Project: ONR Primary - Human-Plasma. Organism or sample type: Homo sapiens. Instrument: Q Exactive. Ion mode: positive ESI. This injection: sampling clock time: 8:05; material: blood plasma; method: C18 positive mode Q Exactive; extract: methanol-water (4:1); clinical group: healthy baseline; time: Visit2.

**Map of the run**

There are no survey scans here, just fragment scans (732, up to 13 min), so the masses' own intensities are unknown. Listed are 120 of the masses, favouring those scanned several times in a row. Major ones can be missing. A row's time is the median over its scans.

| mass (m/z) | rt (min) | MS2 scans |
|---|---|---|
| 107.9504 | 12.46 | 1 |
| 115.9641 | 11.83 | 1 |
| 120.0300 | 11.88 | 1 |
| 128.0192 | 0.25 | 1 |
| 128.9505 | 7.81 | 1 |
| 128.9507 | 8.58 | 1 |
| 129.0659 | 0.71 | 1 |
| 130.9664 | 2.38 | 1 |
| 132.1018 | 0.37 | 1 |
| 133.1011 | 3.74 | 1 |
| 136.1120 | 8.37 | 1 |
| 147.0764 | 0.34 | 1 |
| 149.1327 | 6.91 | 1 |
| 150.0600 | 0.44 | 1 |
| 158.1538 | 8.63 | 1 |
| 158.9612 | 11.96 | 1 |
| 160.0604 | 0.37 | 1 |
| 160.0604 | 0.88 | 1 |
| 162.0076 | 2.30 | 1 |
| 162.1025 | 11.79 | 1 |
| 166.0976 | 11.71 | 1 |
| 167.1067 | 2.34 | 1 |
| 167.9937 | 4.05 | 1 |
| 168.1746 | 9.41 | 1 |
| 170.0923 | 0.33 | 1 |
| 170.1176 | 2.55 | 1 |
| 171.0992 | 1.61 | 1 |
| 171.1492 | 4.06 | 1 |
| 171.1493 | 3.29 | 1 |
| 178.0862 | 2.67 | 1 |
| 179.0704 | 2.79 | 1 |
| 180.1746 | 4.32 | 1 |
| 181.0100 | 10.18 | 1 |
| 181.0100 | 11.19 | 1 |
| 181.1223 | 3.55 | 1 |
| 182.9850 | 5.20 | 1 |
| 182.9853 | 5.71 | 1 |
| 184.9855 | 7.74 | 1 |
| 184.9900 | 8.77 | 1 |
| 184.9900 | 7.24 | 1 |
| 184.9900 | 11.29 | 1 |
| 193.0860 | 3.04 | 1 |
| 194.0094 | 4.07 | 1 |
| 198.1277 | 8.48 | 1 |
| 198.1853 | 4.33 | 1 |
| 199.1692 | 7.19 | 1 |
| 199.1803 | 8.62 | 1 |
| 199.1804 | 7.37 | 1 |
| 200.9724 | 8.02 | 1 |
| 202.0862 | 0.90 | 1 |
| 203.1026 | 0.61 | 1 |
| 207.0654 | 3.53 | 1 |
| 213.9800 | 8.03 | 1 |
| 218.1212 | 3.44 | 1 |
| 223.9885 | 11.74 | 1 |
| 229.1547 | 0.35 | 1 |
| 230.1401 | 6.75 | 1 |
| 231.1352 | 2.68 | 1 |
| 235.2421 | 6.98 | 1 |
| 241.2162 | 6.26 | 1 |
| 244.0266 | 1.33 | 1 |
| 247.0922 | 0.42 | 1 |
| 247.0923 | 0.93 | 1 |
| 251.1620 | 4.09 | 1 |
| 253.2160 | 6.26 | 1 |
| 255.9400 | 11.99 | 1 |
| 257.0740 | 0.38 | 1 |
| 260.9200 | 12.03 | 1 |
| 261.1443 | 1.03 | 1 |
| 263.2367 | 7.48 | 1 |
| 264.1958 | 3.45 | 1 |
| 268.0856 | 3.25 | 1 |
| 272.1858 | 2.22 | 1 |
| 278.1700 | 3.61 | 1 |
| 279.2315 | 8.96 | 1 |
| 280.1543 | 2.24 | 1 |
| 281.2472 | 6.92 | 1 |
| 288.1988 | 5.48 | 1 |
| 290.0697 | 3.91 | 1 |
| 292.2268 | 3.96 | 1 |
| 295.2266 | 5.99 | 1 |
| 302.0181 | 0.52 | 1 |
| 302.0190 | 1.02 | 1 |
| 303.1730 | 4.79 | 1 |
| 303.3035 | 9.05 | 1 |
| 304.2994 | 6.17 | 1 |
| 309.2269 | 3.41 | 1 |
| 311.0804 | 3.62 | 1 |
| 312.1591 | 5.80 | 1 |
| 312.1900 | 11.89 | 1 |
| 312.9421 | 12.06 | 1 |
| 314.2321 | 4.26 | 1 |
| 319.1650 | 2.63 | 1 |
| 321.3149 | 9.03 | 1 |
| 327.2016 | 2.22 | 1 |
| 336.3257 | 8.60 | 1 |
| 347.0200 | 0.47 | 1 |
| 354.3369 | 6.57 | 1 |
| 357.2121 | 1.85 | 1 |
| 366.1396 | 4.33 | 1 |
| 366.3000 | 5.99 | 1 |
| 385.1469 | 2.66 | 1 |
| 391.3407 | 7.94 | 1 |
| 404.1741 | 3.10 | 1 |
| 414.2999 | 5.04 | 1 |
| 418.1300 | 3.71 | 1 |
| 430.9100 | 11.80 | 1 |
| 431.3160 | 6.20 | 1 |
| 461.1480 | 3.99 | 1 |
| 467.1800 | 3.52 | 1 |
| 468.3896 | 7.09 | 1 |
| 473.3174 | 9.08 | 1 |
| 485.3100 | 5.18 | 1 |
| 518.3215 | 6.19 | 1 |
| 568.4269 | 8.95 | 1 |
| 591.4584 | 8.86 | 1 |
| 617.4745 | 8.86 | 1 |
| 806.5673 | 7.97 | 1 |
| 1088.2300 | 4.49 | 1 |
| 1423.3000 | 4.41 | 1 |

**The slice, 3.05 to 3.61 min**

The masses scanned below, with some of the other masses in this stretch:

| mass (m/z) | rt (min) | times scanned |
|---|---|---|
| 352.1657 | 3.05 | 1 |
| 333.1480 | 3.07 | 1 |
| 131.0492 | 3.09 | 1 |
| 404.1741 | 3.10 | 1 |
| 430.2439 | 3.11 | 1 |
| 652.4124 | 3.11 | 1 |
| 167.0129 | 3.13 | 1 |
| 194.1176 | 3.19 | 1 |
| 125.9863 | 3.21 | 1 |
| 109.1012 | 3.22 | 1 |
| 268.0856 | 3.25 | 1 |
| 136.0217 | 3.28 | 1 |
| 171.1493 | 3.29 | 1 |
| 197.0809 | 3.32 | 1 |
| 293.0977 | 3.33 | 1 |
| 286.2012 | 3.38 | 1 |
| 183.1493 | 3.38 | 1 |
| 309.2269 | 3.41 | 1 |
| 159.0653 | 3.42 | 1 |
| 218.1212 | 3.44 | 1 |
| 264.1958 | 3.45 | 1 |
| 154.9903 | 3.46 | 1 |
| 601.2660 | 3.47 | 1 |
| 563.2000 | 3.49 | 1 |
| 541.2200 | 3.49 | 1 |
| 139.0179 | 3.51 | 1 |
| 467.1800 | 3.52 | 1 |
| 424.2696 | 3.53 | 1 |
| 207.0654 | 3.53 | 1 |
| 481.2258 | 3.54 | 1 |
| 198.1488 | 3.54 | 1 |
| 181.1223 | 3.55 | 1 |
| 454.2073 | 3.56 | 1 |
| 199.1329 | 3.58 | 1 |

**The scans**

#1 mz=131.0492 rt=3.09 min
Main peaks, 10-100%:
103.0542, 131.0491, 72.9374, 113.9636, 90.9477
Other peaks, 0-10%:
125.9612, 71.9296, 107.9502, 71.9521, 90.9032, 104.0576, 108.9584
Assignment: Ion formula C9H7O+; adduct and structure open. A better scan would help confirm this.
Candidates for C9H8O2 [M+H-H2O]+, with the chance of each: Cinnamic acid, O=C(O)C=Cc1ccccc1: 0.13 | something else: 0.87
Peaks: 103.0542 C8H7+ (loss of CO) | 131.0491 precursor

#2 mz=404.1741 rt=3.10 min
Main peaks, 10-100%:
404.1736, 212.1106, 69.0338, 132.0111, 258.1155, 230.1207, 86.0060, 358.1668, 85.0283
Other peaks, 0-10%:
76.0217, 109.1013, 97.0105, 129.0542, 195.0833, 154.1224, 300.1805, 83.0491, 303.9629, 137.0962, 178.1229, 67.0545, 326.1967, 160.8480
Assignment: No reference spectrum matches. Tentative formulas, best first: C18H30NO7S+, score 0.66. Top candidate: [M+H]+ of C18H29NO7S. Under C18H30NO7S+: assigned ions: 358.1668 C17H28NO5S+, 326.1967 C17H28NO5+, 300.1805 C15H26NO5+, 258.1155 C12H20NO3S+, 230.1207 C11H20NO2S+, 212.1106 C11H18NOS+, 195.0833 C11H15OS+, 178.1229 C11H16NO+, 154.1224 C9H16NO+, 137.0962 C9H13O+, 132.0111 C4H6NO2S+, 129.0542 C6H9O3+, 109.1013 C8H13+, 97.0105 C5H5S+, 86.0060 C3H4NS+, 85.0283 C4H5O2+, 83.0491 C5H7O+, 76.0217 C2H6NS+, 69.0338 C4H5O+, 67.0545 C5H7+. Precursor loses C6H10O4 to 258.1155.

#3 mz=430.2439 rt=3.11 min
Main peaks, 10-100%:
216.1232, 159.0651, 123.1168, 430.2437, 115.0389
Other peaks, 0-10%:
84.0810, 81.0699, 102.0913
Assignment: [M+H]+ of C21H35NO8, probably COC(=O)CCC(=O)OCCN1C(C)(C)CC(OC(=O)CCC(=O)OC)CC1(C)C. Class: Carboxylic acids and derivatives.
Candidates for C21H35NO8 [M+H]+, with the chance of each: COC(=O)CCC(=O)OCCN1C(C)(C)CC(OC(=O)CCC(=O)OC)CC1(C)C: 0.78 | something else: 0.22
Peaks: 81.0699 C6H9+ | 84.0810 C5H10N+ tetrahydropyridinium (piperidine type) | 102.0913 C5H12NO+ | 115.0389 C5H7O3+ (*C(=O)CCC(=O)OC) | 123.1168 C9H15+ | 159.0651 C7H11O4+ (*CCOC(=O)CCC(=O)OC) | 216.1232 C10H18NO4+ | 430.2437 precursor

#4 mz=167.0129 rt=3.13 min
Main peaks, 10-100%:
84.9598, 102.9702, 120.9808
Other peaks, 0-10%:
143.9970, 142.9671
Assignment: Reads as inorganic or metal-containing ion.

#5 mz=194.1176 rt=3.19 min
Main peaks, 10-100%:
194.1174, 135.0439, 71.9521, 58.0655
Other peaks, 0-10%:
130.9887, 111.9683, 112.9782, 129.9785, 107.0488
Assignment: Ion C11H16NO2+, likely [M]+ of C11H16NO2; structure open.
Candidates for C11H16NO2 [M]+, with the chance of each: (4-carboxyphenyl)methyl-trimethylazanium, C[N+](C)(C)Cc1ccc(C(=O)O)cc1: 0.48 | (3-carboxyphenyl)methyl-trimethylazanium, C[N+](C)(C)Cc1cccc(C(=O)O)c1: 0.03 | something else: 0.49
Peaks: 58.0655 C3H8N+ (loss of C8H8O2) | 135.0439 C8H7O2+ (loss of C3H9N) | 194.1174 precursor

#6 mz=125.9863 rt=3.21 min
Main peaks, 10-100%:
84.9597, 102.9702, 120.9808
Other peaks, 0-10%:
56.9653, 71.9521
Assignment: Reads as calcium adduct ion (CaC3H4NO2+).

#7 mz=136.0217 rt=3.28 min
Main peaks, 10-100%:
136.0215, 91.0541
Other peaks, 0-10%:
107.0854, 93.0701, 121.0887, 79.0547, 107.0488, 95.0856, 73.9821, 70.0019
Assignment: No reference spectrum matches. No formula scored well.

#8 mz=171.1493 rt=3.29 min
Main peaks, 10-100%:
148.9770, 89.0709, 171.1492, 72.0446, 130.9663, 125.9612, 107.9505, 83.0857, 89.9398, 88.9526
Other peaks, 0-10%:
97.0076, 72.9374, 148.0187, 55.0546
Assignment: Tentative composition C9H19N2O+.

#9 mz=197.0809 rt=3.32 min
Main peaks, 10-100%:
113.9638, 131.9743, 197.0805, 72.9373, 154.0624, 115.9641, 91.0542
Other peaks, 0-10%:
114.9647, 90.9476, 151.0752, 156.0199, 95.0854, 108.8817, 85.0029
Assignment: Ion C10H13O4+, likely [M+H]+ of C10H12O4; structure open. Some main peaks are unassigned, so the spectrum may be mixed.

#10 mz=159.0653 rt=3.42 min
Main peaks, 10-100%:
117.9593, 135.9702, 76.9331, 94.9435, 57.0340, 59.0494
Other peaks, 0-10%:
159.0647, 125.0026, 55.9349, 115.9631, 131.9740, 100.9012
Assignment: Reads as inorganic or metal-containing ion.

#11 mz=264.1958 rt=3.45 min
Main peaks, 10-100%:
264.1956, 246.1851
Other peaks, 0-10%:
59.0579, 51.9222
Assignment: Ion C16H26NO2+, likely [M+H]+ of C16H25NO2; structure open.
Candidates for C16H25NO2 [M+H]+, with the chance of each: Fawcettimine, CC1CC2CC(=O)C3CCCN4CCCC23C4(O)C1: 0.36 | Lycodoline, CC1CC2CC(=O)C3CCCN4CCCC2(O)C34C1: 0.15 | Annofoline, CC1CC23C4CCCN2CCCC3C(CC4O)C1=O: 0.06 | something else: 0.43
Peaks: 246.1851 C16H24NO+ (loss of H2O) | 264.1956 precursor

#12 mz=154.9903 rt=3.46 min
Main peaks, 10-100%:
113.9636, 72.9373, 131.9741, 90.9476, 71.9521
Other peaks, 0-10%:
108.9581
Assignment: Reads as inorganic or metal-containing ion.

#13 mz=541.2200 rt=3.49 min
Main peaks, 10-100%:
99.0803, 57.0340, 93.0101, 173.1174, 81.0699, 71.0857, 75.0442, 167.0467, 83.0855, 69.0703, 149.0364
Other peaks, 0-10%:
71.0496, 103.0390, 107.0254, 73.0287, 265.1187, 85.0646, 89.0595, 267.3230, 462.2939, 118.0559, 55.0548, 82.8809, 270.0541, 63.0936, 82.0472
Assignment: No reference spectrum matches. Tentative formulas, best first: C26H38O10P+, score 0.26. By mass alone: 173.1174 C9H17O3+, 103.0390 C4H7O3+, 99.0803 C6H11O+, 89.0595 C4H9O2+, 85.0646 C5H9O+, 83.0855 C6H11+, 81.0699 C6H9+, 75.0442 C3H7O2+, 73.0287 C3H5O2+, 71.0857 C5H11+, 71.0496 C4H7O+, 69.0703 C5H9+, 57.0340 C3H5O+.

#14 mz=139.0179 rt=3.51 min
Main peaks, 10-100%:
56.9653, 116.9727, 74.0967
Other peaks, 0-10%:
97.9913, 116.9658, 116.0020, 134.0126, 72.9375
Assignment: Reads as inorganic or metal-containing ion.

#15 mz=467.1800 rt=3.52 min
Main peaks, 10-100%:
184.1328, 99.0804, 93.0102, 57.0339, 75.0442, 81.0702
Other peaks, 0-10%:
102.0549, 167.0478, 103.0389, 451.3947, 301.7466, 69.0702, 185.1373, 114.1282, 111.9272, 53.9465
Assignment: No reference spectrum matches. No formula scored well. By mass alone: 114.1282 C7H16N+, 103.0389 C4H7O3+, 102.0549 C4H8NO2+, 99.0804 C6H11O+, 81.0702 C6H9+, 75.0442 C3H7O2+, 69.0702 C5H9+, 57.0339 C3H5O+.

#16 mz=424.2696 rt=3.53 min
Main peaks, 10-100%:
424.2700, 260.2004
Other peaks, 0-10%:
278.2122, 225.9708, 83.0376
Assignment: Tentative composition C23H38NO6+.
Peaks: 260.2004 C17H26NO+ (loss of C6H12O5) | 278.2122 C17H28NO2+ (loss of C6H10O4) | 424.2700 precursor

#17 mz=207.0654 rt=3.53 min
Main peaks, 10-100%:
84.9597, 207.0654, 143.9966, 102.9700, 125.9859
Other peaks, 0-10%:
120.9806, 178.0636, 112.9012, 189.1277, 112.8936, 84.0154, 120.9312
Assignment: Reads as calcium adduct ion (CaC5H15N2O4+).

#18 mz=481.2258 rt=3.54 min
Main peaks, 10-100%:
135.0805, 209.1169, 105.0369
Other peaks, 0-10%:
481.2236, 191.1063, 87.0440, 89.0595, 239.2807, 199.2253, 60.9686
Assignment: Tentative composition C25H37O7S+.
Candidates for C25H36O7S [M+H]+, with the chance of each: CSCC(O)COCC(O)COc1ccc(C(C)(C)c2ccc(OCC(O)CO)cc2)cc1 (in silico): 0.14 | something else: 0.86
Peaks: 87.0440 C4H7O2+ | 105.0369 C4H9OS+ | 135.0805 C9H11O+ | 191.1063 C12H15O2+ | 209.1169 C12H17O3+ | 481.2236 precursor

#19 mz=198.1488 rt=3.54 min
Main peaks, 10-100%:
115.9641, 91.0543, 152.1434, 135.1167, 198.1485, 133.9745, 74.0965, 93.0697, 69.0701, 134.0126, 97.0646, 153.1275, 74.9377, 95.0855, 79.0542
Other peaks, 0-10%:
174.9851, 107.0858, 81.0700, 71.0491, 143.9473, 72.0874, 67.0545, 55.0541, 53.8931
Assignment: Ion formula C11H20NO2+; adduct and structure open.
Peaks: 55.0541 C4H7+ (loss of C7H13NO2) | 67.0545 C5H7+ (loss of C6H13NO2) | 69.0701 C5H9+ (loss of C6H11NO2) | 71.0491 C4H7O+ (loss of C7H13NO) | 74.0965 C4H12N+ (loss of C7H8O2) | 79.0542 C6H7+ (loss of C5H13NO2) | 81.0700 C6H9+ (loss of C5H11NO2) | 91.0543 C7H7+ | 93.0697 C7H9+ (loss of C4H11NO2) | 95.0855 C7H11+ (loss of C4H9NO2) | 97.0646 C6H9O+ (loss of C5H11NO) | 107.0858 C8H11+ (loss of C3H9NO2) | 135.1167 C10H15+ (loss of CH5NO2) | 152.1434 C10H18N+ (loss of CH2O2) | 153.1275 C10H17O+ (loss of CH3NO) | 198.1485 precursor

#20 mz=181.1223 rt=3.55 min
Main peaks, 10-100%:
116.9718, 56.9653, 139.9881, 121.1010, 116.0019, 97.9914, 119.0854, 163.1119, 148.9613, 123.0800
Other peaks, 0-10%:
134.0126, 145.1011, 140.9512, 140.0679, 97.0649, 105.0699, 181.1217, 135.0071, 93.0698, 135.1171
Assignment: Ion formula C11H17O2+; adduct and structure open. Another ion of the same compound would help confirm this. Some main peaks are unassigned, so the spectrum may be mixed.

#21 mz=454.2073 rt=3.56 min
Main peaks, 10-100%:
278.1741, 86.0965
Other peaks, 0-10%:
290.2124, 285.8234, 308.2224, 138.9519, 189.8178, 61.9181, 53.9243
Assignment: Ion C22H32NO9+, likely [M+H]+ of C22H31NO9; structure open. Class: Organooxygen compounds. A better scan would help confirm this.
Candidates for C22H31NO9 [M+H]+, with the chance of each: O=C(O)C1OC(Oc2cc(CCCCC(=O)N3CCCCC3)ccc2O)C(O)C(O)C1O (in silico): 0.11 | O=C(O)C1OC(Oc2ccc(CCCCC(=O)N3CCCCC3)cc2O)C(O)C(O)C1O (in silico): 0.09 | something else: 0.80
Peaks: 86.0965 C5H12N+ | 278.1741 C16H24NO3+ (loss of C6H8O6) | 308.2224 C18H30NO3+ (loss of C4H2O6)

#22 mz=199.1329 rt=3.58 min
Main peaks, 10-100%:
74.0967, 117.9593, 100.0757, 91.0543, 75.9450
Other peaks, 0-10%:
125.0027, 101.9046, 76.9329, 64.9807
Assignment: Tentative composition C11H19O3+. The call may need more than this one scan. Some main peaks are unassigned, so the spectrum may be mixed.

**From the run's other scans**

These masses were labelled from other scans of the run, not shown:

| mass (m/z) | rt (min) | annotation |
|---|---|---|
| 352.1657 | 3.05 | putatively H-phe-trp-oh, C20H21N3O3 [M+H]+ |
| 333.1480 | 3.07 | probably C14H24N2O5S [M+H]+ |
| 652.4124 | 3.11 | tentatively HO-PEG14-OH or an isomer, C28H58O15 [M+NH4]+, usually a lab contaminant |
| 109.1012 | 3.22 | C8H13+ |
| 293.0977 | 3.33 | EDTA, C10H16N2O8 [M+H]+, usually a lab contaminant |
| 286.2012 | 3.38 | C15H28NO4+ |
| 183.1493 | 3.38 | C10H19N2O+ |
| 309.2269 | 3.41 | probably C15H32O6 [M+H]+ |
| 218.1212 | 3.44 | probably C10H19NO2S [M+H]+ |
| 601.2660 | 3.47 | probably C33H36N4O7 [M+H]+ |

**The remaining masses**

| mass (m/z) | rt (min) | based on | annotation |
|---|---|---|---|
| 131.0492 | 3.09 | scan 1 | probably C9H7O+ |
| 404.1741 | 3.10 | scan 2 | not assigned |
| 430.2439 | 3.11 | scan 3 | likely COC(=O)CCC(=O)OCCN1C(C)(C)CC(OC(=O)CCC(=O)OC)CC1(C)C, C21H35NO8 [M+H]+, usually a lab contaminant |
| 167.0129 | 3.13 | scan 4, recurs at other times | probably an inorganic or metal-containing ion (perhaps background, or a peak's tail) |
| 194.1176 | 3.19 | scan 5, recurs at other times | probably C11H16NO2 [M]+ (perhaps background, or a peak's tail) |
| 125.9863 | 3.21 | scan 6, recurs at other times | probably a calcium adduct ion (perhaps background, or a peak's tail) |
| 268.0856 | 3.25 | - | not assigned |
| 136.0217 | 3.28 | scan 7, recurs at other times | not assigned (perhaps background, or a peak's tail) |
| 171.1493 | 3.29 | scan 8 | tentatively C9H19N2O+ |
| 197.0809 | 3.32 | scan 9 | probably C10H12O4 [M+H]+ (the spectrum may be mixed) |
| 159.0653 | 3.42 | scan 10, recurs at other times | probably an inorganic or metal-containing ion (perhaps background, or a peak's tail) |
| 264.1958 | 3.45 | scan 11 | probably C16H25NO2 [M+H]+ |
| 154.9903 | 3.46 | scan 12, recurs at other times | probably an inorganic or metal-containing ion (perhaps background, or a peak's tail) |
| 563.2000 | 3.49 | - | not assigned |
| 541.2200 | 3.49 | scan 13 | not assigned |
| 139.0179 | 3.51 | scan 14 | probably an inorganic or metal-containing ion |
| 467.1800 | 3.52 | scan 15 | not assigned |
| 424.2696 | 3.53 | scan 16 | tentatively C23H38NO6+ |
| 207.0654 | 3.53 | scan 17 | probably a calcium adduct ion |
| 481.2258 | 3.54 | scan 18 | tentatively C25H37O7S+ |
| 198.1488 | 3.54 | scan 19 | C11H20NO2+ |
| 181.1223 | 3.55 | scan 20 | probably C11H17O2+ (the spectrum may be mixed) |
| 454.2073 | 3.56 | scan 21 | probably C22H31NO9 [M+H]+ |
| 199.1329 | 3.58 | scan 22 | tentatively C11H19O3+ (the spectrum may be mixed) |